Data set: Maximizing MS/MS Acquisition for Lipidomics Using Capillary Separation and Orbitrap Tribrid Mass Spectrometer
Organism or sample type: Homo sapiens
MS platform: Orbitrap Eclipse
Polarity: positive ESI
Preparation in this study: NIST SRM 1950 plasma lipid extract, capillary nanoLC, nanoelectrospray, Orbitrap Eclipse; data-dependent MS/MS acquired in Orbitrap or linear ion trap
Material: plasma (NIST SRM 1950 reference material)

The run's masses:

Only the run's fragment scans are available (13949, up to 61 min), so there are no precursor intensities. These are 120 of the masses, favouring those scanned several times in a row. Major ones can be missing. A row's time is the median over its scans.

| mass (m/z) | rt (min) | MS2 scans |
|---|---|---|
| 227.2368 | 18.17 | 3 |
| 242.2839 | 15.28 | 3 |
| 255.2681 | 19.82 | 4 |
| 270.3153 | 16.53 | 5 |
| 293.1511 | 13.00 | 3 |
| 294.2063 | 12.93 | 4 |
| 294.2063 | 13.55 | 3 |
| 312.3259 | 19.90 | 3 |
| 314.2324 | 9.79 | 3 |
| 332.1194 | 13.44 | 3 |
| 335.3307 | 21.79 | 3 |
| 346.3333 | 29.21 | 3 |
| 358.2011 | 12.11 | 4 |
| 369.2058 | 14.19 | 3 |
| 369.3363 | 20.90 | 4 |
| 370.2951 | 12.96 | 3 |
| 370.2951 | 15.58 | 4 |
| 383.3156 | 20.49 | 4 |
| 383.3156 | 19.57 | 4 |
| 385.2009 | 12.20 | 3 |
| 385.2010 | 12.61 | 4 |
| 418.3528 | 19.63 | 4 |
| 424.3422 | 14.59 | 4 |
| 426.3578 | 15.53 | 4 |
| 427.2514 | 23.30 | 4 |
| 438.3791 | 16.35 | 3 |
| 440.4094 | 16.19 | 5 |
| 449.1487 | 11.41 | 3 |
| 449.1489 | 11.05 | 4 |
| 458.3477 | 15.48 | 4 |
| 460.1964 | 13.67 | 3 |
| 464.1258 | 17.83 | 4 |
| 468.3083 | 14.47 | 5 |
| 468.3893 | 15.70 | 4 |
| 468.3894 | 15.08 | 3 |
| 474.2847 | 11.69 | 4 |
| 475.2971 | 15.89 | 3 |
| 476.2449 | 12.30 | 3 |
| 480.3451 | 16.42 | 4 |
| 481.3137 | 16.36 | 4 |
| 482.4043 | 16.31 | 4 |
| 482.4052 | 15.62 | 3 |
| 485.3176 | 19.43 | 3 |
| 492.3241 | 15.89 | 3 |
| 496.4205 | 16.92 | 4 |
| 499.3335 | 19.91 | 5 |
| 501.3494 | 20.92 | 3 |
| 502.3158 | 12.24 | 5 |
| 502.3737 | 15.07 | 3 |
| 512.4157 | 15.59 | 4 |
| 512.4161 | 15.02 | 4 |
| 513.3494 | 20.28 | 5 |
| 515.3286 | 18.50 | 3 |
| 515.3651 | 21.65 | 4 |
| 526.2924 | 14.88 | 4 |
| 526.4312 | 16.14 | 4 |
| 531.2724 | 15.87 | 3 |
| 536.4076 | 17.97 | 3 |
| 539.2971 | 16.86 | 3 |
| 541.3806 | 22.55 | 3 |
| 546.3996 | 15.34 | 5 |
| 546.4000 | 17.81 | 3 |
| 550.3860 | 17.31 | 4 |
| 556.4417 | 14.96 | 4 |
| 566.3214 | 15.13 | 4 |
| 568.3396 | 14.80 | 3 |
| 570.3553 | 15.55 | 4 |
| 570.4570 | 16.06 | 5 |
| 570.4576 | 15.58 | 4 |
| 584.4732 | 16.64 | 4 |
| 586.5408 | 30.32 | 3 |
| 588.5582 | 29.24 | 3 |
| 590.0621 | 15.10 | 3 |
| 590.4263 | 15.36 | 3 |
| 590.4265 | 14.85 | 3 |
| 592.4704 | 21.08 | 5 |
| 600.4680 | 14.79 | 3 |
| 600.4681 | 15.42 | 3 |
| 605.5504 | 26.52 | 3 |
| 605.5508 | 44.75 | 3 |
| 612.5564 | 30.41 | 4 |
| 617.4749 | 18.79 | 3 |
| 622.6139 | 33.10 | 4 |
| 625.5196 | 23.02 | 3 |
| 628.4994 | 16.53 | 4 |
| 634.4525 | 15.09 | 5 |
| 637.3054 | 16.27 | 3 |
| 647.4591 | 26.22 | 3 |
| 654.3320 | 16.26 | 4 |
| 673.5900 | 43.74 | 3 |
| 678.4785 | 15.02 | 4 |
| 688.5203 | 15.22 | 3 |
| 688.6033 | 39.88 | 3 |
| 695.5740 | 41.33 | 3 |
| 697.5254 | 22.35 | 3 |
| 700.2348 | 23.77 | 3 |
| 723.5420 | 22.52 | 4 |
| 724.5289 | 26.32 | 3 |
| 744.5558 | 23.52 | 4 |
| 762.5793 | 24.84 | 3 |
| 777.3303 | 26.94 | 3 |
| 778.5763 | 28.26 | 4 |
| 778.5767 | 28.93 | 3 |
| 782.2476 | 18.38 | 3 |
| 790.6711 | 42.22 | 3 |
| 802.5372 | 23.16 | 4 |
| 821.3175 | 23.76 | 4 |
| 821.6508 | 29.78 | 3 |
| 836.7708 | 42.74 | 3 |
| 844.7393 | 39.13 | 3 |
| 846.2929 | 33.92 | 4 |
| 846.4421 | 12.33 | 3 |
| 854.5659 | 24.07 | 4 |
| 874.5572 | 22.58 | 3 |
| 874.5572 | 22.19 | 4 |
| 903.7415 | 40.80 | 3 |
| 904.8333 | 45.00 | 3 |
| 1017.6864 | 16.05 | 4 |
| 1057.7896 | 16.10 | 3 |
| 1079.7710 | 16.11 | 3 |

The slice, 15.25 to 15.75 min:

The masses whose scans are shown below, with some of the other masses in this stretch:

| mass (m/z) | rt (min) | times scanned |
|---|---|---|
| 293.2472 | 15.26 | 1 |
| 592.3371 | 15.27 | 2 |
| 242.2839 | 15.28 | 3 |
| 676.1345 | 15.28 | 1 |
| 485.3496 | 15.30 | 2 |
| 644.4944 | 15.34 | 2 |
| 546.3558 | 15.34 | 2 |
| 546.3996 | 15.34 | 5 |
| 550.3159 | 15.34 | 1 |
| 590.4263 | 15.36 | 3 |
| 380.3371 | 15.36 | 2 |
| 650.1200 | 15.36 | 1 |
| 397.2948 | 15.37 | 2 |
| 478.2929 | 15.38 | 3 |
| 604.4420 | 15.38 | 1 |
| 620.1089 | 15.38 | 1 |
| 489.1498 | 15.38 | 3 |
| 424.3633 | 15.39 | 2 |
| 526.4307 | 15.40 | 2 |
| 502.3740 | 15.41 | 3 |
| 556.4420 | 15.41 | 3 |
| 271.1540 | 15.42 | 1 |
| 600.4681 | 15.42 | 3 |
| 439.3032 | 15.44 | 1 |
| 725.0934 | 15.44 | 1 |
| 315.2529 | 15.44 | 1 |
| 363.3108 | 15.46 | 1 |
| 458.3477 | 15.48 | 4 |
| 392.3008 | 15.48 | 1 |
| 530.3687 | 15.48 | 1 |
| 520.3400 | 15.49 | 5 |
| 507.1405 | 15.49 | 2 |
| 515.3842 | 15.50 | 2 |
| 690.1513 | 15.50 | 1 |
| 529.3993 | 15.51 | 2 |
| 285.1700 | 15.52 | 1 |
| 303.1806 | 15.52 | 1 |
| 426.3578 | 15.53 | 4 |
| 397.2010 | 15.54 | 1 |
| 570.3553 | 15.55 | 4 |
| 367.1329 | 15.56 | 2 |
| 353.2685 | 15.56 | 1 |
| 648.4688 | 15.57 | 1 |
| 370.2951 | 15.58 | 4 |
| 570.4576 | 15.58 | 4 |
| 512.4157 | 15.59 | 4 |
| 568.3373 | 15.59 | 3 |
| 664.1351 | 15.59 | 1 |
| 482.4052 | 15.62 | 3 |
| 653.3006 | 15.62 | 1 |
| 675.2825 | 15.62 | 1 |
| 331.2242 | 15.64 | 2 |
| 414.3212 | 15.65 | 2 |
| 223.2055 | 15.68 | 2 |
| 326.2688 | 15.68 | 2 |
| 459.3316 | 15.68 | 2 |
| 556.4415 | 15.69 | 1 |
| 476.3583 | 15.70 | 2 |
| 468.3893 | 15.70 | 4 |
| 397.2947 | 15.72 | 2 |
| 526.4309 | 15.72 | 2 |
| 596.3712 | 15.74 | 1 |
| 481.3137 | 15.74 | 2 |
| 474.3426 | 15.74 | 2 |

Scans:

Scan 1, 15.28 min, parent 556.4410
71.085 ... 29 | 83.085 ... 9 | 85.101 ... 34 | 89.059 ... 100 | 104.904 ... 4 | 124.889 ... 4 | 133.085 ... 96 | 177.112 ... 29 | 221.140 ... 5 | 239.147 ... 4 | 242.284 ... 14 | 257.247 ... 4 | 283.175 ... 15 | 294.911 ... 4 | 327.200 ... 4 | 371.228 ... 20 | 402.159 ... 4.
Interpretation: Tentatively Octaethylene glycol monododecyl ether, CCCCCCCCCCCCOCCOCCOCCOCCOCCOCCOCCOCCO or a related isomer (C28H58O9, [M+NH4]+). (p = 0.55). Class: Organooxygen compounds.
Peak assignments: m/z 71.085 C5H11+; m/z 83.085 C6H11+; m/z 85.101 C6H13+; m/z 89.059 C4H9O2+; m/z 133.085 C6H13O3+; m/z 177.112 C8H17O4+; m/z 242.284 C16H36N+; m/z 257.247 C16H33O2+; m/z 283.175 C12H27O7+; m/z 327.200 C14H31O8+; m/z 371.228 C16H35O9+

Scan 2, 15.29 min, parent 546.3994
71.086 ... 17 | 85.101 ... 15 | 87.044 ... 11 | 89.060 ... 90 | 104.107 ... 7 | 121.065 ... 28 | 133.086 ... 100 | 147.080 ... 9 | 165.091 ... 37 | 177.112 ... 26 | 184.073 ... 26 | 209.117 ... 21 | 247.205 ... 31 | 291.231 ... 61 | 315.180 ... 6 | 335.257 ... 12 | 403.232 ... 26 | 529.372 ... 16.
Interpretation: Composition C29H56NO8+; not identified further. (p = 1.00). Class: Benzene and substituted derivatives.
Peak assignments: m/z 71.086 C5H11+; m/z 85.101 C6H13+; m/z 87.044 C4H7O2+; m/z 121.065 C8H9O+; m/z 147.080 C10H11O+; m/z 165.091 C10H13O2+; m/z 209.117 C12H17O3+; m/z 247.205 C17H27O+; m/z 291.231 C19H31O2+; m/z 315.180 C16H27O6+; m/z 403.232 C20H35O8+; m/z 529.372 C29H53O8+ (loss of NH3)

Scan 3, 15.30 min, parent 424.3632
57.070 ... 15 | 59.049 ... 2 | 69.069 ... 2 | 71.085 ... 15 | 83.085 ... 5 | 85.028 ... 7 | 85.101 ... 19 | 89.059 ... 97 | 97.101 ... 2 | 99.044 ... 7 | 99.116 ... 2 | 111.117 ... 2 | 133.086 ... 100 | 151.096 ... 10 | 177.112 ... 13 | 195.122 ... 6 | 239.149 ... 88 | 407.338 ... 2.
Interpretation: [M+NH4]+ of C22H46O6; probably Laureth-5, CCCCCCCCCCCCOCCOCCOCCOCCOCCO or a near isomer. (p = 0.76).
Peak assignments: m/z 57.070 C4H9+; m/z 71.085 C5H11+; m/z 83.085 C6H11+; m/z 85.028 C4H5O2+; m/z 85.101 C6H13+; m/z 99.044 C5H7O2+; m/z 151.096 C6H15O4+; m/z 195.122 C8H19O5+; m/z 239.149 C10H23O6+
Structure candidates for C22H46O6 [M+NH4]+, most likely first: Laureth-5, CCCCCCCCCCCCOCCOCCOCCOCCOCCO 0.48; CCCCCCCCCCC(C)OCCOCCOCCOCCOCCO 0.17; CCCCCCCCCC(CC)OCCOCCOCCOCCOCCO 0.09; CCCCCCCC(CCCC)OCCOCCOCCOCCOCCO 0.04; other 0.22

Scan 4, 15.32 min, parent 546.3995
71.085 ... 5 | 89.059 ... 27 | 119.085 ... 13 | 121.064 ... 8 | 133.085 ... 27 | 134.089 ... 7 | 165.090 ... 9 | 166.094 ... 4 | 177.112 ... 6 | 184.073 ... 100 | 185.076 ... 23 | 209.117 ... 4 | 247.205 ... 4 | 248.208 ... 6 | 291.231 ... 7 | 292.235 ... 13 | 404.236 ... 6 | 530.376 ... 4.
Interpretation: By mass alone: 133.085 C6H13O3+, 121.064 C8H9O+, 119.085 C9H11+, 89.059 C4H9O2+. Often a marker: 133.085 (polyethylene glycol unit), 89.059 (polyethylene glycol unit); isomers are possible. No formula scored well. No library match.

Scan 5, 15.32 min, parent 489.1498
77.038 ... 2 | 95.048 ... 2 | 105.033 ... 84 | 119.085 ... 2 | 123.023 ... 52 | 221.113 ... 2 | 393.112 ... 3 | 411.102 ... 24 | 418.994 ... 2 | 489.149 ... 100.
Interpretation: Best ion formula, uncertain: C32H22FO4+. (p = 0.57).
Peak assignments: m/z 105.033 C7H5O+; m/z 393.112 C26H17O4+ (loss of C6H5F); m/z 411.102 C26H16FO4+ (loss of C6H6); m/z 489.149 C32H22FO4+ (precursor)

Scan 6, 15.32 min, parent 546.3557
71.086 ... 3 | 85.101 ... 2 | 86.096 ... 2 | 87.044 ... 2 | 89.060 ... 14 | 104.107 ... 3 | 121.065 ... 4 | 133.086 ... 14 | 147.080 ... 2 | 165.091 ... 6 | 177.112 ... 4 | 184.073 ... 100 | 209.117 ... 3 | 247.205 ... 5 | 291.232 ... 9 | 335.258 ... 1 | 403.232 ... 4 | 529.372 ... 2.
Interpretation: LPC 20:3, C28H52NO7P, [M+H]+; lysophosphatidylcholine by its class-specific fragments. The chain is known only by its carbons and double bonds.
Peak assignments: m/z 121.065 C8H9O+; m/z 165.091 C10H13O2+; m/z 184.073 C5H15NO4P+; m/z 247.205 C17H27O+; m/z 291.232 C19H31O2+

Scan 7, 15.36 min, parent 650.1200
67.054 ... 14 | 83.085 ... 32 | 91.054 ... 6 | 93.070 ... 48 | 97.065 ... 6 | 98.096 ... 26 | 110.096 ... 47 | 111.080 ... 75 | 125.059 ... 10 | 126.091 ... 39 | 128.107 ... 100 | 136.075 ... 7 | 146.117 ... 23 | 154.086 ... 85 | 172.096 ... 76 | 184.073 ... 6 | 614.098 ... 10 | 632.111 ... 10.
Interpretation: The ion is best explained as C24H28NO20+.
Peak assignments: m/z 67.054 C5H7+; m/z 83.085 C6H11+; m/z 91.054 C7H7+; m/z 93.070 C7H9+; m/z 97.065 C6H9O+; m/z 98.096 C6H12N+; m/z 110.096 C7H12N+; m/z 111.080 C7H11O+; m/z 125.059 C7H9O2+; m/z 126.091 C7H12NO+; m/z 128.107 C7H14NO+; m/z 136.075 C8H10NO+; m/z 146.117 C7H16NO2+; m/z 154.086 C8H12NO2+; m/z 172.096 C8H14NO3+; m/z 614.098 C24H24NO18+ (loss of 2 H2O)

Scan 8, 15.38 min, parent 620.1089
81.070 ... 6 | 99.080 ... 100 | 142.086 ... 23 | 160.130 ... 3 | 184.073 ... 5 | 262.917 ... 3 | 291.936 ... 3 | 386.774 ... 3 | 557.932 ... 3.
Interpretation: By mass alone: 142.086 C7H12NO2+, 99.080 C6H11O+, 81.070 C6H9+. No formula scored well. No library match.

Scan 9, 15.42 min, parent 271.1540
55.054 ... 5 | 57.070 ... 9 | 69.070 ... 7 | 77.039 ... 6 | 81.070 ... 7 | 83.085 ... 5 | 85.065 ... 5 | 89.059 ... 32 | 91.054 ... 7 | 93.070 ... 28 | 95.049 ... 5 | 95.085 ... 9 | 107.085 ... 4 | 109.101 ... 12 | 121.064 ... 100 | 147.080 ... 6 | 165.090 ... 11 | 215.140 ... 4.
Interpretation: Composition C14H23O5+; not identified further. (p = 1.00). Class: Phenol ethers.
Peak assignments: m/z 55.054 C4H7+; m/z 57.070 C4H9+; m/z 69.070 C5H9+; m/z 77.039 C6H5+; m/z 81.070 C6H9+; m/z 83.085 C6H11+; m/z 85.065 C5H9O+; m/z 89.059 C4H9O2+; m/z 91.054 C7H7+; m/z 93.070 C7H9+; m/z 95.049 C6H7O+; m/z 95.085 C7H11+; m/z 107.085 C8H11+; m/z 109.101 C8H13+; m/z 121.064 C8H9O+; m/z 147.080 C10H11O+; m/z 165.090 C10H13O2+

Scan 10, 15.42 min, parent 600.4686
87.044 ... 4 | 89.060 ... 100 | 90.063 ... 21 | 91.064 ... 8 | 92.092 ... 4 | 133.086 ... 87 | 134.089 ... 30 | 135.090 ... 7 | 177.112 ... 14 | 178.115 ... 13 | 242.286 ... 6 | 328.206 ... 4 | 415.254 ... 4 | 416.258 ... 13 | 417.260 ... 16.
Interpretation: [M+NH4]+ of C30H62O10; probably Polidocanol, CCCCCCCCCCCCOCCOCCOCCOCCOCCOCCOCCOCCOCCO or a near isomer. (p = 0.83). Class: Organooxygen compounds.
Peak assignments: m/z 89.060 C4H9O2+; m/z 133.086 C6H13O3+; m/z 177.112 C8H17O4+; m/z 415.254 C18H39O10+

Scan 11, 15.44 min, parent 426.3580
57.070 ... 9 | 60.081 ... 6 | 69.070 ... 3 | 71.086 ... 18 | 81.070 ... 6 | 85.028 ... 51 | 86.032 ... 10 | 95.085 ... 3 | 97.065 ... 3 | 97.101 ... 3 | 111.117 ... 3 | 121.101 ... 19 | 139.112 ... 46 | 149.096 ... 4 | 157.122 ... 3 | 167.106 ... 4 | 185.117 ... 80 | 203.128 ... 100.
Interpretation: Best ion formula, uncertain: C25H48NO4+. (p = 0.79).
Peak assignments: m/z 57.070 C4H9+; m/z 60.081 C3H10N+; m/z 71.086 C5H11+; m/z 81.070 C6H9+; m/z 85.028 C4H5O2+; m/z 121.101 C9H13+; m/z 139.112 C9H15O+; m/z 149.096 C10H13O+; m/z 185.117 C10H17O3+; m/z 203.128 C10H19O4+

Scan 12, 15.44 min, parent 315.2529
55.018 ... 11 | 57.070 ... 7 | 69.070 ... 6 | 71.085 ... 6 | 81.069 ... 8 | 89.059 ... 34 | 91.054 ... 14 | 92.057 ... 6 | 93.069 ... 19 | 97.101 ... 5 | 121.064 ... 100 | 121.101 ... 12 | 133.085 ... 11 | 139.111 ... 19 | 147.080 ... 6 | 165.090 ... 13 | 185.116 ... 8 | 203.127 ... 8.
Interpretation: Likely formula C18H34O4 ([M+H]+, ion C18H35O4+). (p = 0.99).
Peak assignments: m/z 55.018 C3H3O+; m/z 57.070 C4H9+; m/z 69.070 C5H9+; m/z 71.085 C5H11+; m/z 81.069 C6H9+; m/z 91.054 C7H7+; m/z 93.069 C7H9+; m/z 97.101 C7H13+; m/z 121.064 C8H9O+; m/z 121.101 C9H13+; m/z 139.111 C9H15O+; m/z 147.080 C10H11O+; m/z 165.090 C10H13O2+; m/z 185.116 C10H17O3+; m/z 203.127 C10H19O4+

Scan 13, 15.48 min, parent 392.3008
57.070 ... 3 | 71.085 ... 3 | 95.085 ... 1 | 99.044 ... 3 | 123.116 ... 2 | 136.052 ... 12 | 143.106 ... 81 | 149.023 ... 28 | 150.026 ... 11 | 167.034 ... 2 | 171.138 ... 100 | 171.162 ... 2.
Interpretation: Likely formula C20H38O6 ([M+NH4]+, ion C20H42NO6+). (p = 0.97). Class: Fatty Acyls.
Peak assignments: m/z 136.052 C8H8O2+•; m/z 143.106 C8H15O2+; m/z 171.138 C10H19O2+
Structure candidates for C20H38O6 [M+NH4]+, most likely first: 2-[2-(2-hexanoyloxyethoxy)ethoxy]ethyl octanoate, CCCCCCCC(=O)OCCOCCOCCOC(=O)CCCCC 0.27; 2-[2-(2-hexanoyloxyethoxy)ethoxy]ethyl 2-ethylhexanoate, CCCCCC(=O)OCCOCCOCCOC(=O)C(CC)CCCC 0.14; CCCCC(CC)C(=O)OCCOCCOCCOC(=O)C(CC)CC (in silico) 0.03; other 0.56

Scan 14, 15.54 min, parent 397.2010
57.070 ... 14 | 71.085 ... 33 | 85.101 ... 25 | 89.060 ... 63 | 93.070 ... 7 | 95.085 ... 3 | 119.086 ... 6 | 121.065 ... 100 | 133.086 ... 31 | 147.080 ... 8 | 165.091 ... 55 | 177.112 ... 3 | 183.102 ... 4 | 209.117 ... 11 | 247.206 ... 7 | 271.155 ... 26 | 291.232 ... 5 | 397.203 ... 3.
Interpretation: Formula candidates: C24H29O5+, score 0.87. If C24H29O5+: assigned product ions: 209.117 C12H17O3+, 165.091 C10H13O2+, 147.080 C10H11O+, 121.065 C8H9O+, 119.086 C9H11+, 93.070 C7H9+, 85.101 C6H13+, 71.085 C5H11+, 57.070 C4H9+. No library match.

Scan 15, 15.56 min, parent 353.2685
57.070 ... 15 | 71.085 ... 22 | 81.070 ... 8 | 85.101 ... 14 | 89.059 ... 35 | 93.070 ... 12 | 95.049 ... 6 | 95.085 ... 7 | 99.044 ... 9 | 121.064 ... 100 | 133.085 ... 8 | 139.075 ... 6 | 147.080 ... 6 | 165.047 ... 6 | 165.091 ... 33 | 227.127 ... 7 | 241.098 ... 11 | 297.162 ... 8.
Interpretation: Likely formula C21H36O4 ([M+H]+, ion C21H37O4+). (p = 0.96).
Peak assignments: m/z 57.070 C4H9+; m/z 71.085 C5H11+; m/z 81.070 C6H9+; m/z 85.101 C6H13+; m/z 93.070 C7H9+; m/z 95.049 C6H7O+; m/z 95.085 C7H11+; m/z 99.044 C5H7O2+; m/z 121.064 C8H9O+; m/z 139.075 C8H11O2+; m/z 147.080 C10H11O+; m/z 165.091 C10H13O2+; m/z 227.127 C12H19O4+
Structure candidates for C21H36O4 [M+H]+, most likely first: 2-[2-[2-(4-nonylphenoxy)ethoxy]ethoxy]ethanol, CCCCCCCCCc1ccc(OCCOCCOCCO)cc1 0.19; CCCCCCC(C)(C)c1ccc(OCCOCCOCCO)cc1 0.07; other 0.74

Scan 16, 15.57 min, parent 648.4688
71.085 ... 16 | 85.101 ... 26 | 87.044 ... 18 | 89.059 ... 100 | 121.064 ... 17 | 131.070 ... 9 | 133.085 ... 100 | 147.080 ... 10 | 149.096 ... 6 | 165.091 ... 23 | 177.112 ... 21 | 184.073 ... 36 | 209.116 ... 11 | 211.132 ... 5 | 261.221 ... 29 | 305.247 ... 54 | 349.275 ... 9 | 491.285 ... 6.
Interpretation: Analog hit: Nonoxynol-9 | CCCCCCCCCc1ccc(OCCOCCOCCOCCOCCOCCOCCOCCOCCO)cc1 | [M+NH4]+ | delta +14.0157 | +CH2. Ion C34H66NO10+, neutral C34H62O10. Probably one more CH2 (methylated form or homolog); the site is not known. The formula is firmer than the structure.
Peak assignments: m/z 71.085 C5H11+; m/z 85.101 C6H13+; m/z 87.044 C4H7O2+; m/z 121.064 C8H9O+; m/z 131.070 C6H11O3+; m/z 147.080 C10H11O+; m/z 149.096 C10H13O+; m/z 165.091 C10H13O2+; m/z 209.116 C12H17O3+; m/z 211.132 C12H19O3+; m/z 261.221 C18H29O+; m/z 305.247 C20H33O2+; m/z 491.285 C24H43O10+

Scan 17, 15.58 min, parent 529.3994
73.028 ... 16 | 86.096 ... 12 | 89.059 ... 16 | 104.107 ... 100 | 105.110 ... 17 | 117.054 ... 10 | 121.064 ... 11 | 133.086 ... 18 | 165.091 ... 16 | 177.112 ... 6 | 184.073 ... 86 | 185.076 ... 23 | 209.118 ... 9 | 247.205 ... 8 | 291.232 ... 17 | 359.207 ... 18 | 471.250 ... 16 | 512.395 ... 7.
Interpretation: By mass alone: 165.091 C10H13O2+, 133.086 C6H13O3+, 121.064 C8H9O+, 117.054 C5H9O3+, 104.107 C5H14NO+, 89.059 C4H9O2+, 86.096 C5H12N+, 73.028 C3H5O2+. Often a marker: 133.086 (polyethylene glycol unit), 104.107 (choline), 89.059 (polyethylene glycol unit); isomers are possible. No formula scored well. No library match.

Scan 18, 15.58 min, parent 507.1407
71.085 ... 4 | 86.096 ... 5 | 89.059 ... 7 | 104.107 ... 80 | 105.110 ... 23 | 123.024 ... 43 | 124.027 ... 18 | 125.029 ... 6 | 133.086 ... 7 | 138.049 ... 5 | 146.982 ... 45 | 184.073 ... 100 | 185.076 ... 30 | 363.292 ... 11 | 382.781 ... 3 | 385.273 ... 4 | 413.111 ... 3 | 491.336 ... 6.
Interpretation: By mass alone: 133.086 C6H13O3+, 104.107 C5H14NO+, 89.059 C4H9O2+. Often a marker: 104.107 (choline); isomers are possible. No formula scored well. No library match.

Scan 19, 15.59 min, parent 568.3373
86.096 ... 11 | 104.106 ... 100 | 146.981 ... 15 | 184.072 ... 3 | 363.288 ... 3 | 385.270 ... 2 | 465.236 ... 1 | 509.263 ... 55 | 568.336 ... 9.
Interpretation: Likely formula C28H52NO7P ([M+Na]+, ion C28H52NNaO7P+). (p = 0.94).
Peak assignments: m/z 86.096 C5H12N+; m/z 104.106 C5H14NO+; m/z 146.981 C2H5NaO4P+; m/z 509.263 C25H43NaO7P+ (loss of C3H9N); m/z 568.336 C28H52NNaO7P+ (precursor)

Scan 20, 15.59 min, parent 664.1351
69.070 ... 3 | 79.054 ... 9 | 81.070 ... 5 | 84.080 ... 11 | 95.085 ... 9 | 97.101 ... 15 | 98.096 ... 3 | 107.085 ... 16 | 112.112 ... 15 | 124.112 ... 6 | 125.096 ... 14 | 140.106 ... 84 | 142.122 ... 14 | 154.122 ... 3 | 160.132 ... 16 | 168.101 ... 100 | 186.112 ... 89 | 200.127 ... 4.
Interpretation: Formula candidates: C25H30NO20+, score 0.76. If C25H30NO20+: fragment formulas: 186.112 C9H16NO3+, 168.101 C9H14NO2+, 160.132 C8H18NO2+, 125.096 C8H13O+, 107.085 C8H11+, 97.101 C7H13+, 95.085 C7H11+, 81.070 C6H9+, 79.054 C6H7+. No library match.

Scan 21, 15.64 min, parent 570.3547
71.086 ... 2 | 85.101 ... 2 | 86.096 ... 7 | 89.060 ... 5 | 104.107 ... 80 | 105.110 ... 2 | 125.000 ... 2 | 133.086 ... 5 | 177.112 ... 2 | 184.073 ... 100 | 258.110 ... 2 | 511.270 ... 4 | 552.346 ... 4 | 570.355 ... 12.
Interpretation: [M+H]+ of LPC 22:5, C30H52NO7P (rule-based lipid annotation).
Peak assignments: m/z 86.096 C5H12N+; m/z 104.107 C5H14NO+; m/z 184.073 C5H15NO4P+; m/z 570.355 C30H53NO7P+ (precursor)

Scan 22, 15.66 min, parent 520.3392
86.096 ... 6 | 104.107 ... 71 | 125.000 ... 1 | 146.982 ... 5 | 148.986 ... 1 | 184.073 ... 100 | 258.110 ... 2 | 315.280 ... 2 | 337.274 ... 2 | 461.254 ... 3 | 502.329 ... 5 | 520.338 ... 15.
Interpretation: Likely formula C26H50NO7P ([M+H]+, ion C26H51NO7P+). (p = 0.96). Class: Glycerophospholipids.
Peak assignments: m/z 86.096 C5H12N+; m/z 104.107 C5H14NO+; m/z 184.073 C5H15NO4P+; m/z 502.329 C26H49NO6P+ (loss of H2O); m/z 520.338 C26H51NO7P+ (precursor)

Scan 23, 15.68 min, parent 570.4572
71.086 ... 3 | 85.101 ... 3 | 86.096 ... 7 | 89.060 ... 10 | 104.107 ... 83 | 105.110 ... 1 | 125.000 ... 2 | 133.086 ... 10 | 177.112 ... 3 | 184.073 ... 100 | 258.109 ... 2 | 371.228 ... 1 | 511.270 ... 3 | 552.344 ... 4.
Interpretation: By mass alone: 133.086 C6H13O3+, 104.107 C5H14NO+, 89.060 C4H9O2+, 86.096 C5H12N+. Often a marker: 104.107 (choline); isomers are possible. No formula scored well. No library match.

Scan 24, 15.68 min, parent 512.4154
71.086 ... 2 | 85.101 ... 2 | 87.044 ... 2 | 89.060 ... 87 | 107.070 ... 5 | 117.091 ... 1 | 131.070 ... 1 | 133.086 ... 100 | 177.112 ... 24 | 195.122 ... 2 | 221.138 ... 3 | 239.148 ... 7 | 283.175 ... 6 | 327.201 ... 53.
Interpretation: Likely formula C26H54O8 ([M+NH4]+, ion C26H58NO8+). (p = 0.96). Class: Organooxygen compounds.
Peak assignments: m/z 89.060 C4H9O2+; m/z 107.070 C4H11O3+; m/z 133.086 C6H13O3+; m/z 177.112 C8H17O4+; m/z 239.148 C10H23O6+; m/z 283.175 C12H27O7+; m/z 327.201 C14H31O8+

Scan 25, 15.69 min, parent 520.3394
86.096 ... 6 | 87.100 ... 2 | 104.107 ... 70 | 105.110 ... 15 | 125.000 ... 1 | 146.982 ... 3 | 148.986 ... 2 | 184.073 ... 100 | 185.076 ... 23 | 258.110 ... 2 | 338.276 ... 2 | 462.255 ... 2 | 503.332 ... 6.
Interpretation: Likely formula C26H50NO7P ([M+H]+, ion C26H51NO7P+). (p = 0.96). Class: Glycerophospholipids.
Peak assignments: m/z 86.096 C5H12N+; m/z 104.107 C5H14NO+; m/z 184.073 C5H15NO4P+

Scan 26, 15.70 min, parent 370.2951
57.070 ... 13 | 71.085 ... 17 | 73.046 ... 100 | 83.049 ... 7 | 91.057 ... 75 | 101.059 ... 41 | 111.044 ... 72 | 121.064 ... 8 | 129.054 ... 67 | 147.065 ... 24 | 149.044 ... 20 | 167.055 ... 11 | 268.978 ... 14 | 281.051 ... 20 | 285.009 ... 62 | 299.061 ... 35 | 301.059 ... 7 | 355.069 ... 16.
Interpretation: Elutes with scan 15, and together they fit one molecule, C21H36O4, as [M+H]+ there and [M+NH4]+ here. Without that clue: By mass alone: 149.044 C5H9O5+, 129.054 C6H9O3+, 121.064 C8H9O+, 111.044 C6H7O2+, 101.059 C5H9O2+, 83.049 C5H7O+, 71.085 C5H11+, 57.070 C4H9+. No formula scored well. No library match.

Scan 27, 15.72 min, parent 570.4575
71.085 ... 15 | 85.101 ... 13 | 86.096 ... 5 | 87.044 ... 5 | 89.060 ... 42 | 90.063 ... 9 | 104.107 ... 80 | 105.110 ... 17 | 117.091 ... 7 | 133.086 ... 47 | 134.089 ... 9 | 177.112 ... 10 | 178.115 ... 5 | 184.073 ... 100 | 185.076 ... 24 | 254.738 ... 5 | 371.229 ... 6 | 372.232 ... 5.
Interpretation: By mass alone: 133.086 C6H13O3+, 117.091 C6H13O2+, 104.107 C5H14NO+, 89.060 C4H9O2+, 85.101 C6H13+, 71.085 C5H11+. Often a marker: 133.086 (polyethylene glycol unit), 104.107 (choline), 89.060 (polyethylene glycol unit); isomers are possible. No formula scored well. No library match.

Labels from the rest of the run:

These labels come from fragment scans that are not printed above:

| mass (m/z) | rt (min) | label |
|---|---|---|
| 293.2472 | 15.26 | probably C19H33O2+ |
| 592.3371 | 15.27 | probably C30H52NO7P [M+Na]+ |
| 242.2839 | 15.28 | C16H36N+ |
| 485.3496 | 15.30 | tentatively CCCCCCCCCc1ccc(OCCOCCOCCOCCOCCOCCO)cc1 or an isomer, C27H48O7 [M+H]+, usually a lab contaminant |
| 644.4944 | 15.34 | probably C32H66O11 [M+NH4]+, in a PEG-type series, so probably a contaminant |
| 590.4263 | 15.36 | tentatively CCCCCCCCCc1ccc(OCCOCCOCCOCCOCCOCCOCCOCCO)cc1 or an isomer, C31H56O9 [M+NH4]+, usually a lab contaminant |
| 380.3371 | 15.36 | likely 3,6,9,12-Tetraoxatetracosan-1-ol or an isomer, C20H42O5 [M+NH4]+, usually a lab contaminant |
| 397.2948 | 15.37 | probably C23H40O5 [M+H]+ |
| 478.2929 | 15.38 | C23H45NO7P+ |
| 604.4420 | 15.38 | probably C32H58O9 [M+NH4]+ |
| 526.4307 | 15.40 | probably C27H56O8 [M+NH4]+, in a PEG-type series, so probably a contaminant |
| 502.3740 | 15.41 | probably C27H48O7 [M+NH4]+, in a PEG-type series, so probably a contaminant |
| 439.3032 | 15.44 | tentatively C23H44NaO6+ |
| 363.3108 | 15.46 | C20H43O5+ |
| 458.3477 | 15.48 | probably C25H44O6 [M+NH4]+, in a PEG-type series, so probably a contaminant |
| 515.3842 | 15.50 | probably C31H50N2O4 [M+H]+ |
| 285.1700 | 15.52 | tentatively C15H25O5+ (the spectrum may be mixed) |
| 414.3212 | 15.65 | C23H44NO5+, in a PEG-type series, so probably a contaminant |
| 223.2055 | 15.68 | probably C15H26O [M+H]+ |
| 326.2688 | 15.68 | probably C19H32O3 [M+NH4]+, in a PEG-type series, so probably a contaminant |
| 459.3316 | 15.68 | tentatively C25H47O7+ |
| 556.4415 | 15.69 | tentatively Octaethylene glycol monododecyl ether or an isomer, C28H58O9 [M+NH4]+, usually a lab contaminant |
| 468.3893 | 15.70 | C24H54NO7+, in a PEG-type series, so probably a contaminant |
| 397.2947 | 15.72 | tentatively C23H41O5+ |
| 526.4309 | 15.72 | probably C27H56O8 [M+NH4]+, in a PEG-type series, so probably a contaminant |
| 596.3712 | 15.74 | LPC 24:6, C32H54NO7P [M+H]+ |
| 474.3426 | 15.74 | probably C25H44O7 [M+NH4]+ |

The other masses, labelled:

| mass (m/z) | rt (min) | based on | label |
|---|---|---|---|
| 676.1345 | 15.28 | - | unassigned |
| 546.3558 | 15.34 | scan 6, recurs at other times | LPC 20:3, C28H52NO7P [M+H]+ (perhaps background, or a peak's tail) |
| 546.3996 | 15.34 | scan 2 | C29H56NO8+, in a PEG-type series, so probably a contaminant |
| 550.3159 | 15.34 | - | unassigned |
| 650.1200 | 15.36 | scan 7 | C24H28NO20+ |
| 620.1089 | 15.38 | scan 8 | unassigned |
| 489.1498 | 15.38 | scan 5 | tentatively C32H22FO4+ |
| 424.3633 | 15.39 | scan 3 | likely Laureth-5 or an isomer, C22H46O6 [M+NH4]+, usually a lab contaminant |
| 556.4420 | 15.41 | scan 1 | tentatively Octaethylene glycol monododecyl ether or an isomer, C28H58O9 [M+NH4]+, usually a lab contaminant |
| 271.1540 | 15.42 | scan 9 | C14H23O5+ |
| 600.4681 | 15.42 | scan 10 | likely Polidocanol or an isomer, C30H62O10 [M+NH4]+, usually a lab contaminant |
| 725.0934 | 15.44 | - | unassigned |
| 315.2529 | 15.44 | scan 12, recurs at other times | probably C18H34O4 [M+H]+ (perhaps background, or a peak's tail) |
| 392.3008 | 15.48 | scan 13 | probably C20H38O6 [M+NH4]+ |
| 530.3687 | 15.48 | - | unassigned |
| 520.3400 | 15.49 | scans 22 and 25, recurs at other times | probably C26H50NO7P [M+H]+ (perhaps background, or a peak's tail) |
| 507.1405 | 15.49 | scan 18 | unassigned |
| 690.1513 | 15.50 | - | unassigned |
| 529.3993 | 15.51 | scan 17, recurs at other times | unassigned (perhaps background, or a peak's tail) |
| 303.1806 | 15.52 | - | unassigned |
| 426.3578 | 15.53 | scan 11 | tentatively C25H48NO4+ |
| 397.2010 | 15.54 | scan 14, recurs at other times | unassigned (perhaps background, or a peak's tail) |
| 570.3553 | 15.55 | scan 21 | LPC 22:5, C30H52NO7P [M+H]+ |
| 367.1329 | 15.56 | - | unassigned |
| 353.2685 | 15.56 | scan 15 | probably C21H36O4 [M+H]+ |
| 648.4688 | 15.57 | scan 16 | probably C34H62O10 [M+NH4]+ |
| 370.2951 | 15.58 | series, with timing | probably [M+NH4]+ of the molecule that gives 353.2685 (C21H36O4) |
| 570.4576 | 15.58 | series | likely an ethoxylated polymer, in a series 44.026 Da apart in neutral mass |
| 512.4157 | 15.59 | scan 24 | probably C26H54O8 [M+NH4]+, in a PEG-type series, so probably a contaminant |
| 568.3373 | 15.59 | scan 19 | probably C28H52NO7P [M+Na]+ |
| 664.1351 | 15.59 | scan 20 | unassigned |
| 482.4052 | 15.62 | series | likely an ethoxylated polymer, in a series 44.026 Da apart in neutral mass |
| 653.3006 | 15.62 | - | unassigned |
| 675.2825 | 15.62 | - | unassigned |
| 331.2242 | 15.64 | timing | probably [M+Na]+ of the molecule that gives 326.2688 (C19H32O3), in a PEG-type series, so probably a contaminant |
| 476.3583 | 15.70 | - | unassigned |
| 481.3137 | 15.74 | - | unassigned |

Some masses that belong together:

- At 15.56 min, 2 masses probably come from one molecule, C21H36O4: 353.2685 [M+H]+ and 370.2951 [M+NH4]+.
- At 15.68 min, 2 masses probably come from one molecule, C19H32O3, in a PEG-type series, so probably a contaminant: 326.2688 [M+NH4]+ and 331.2242 [M+Na]+.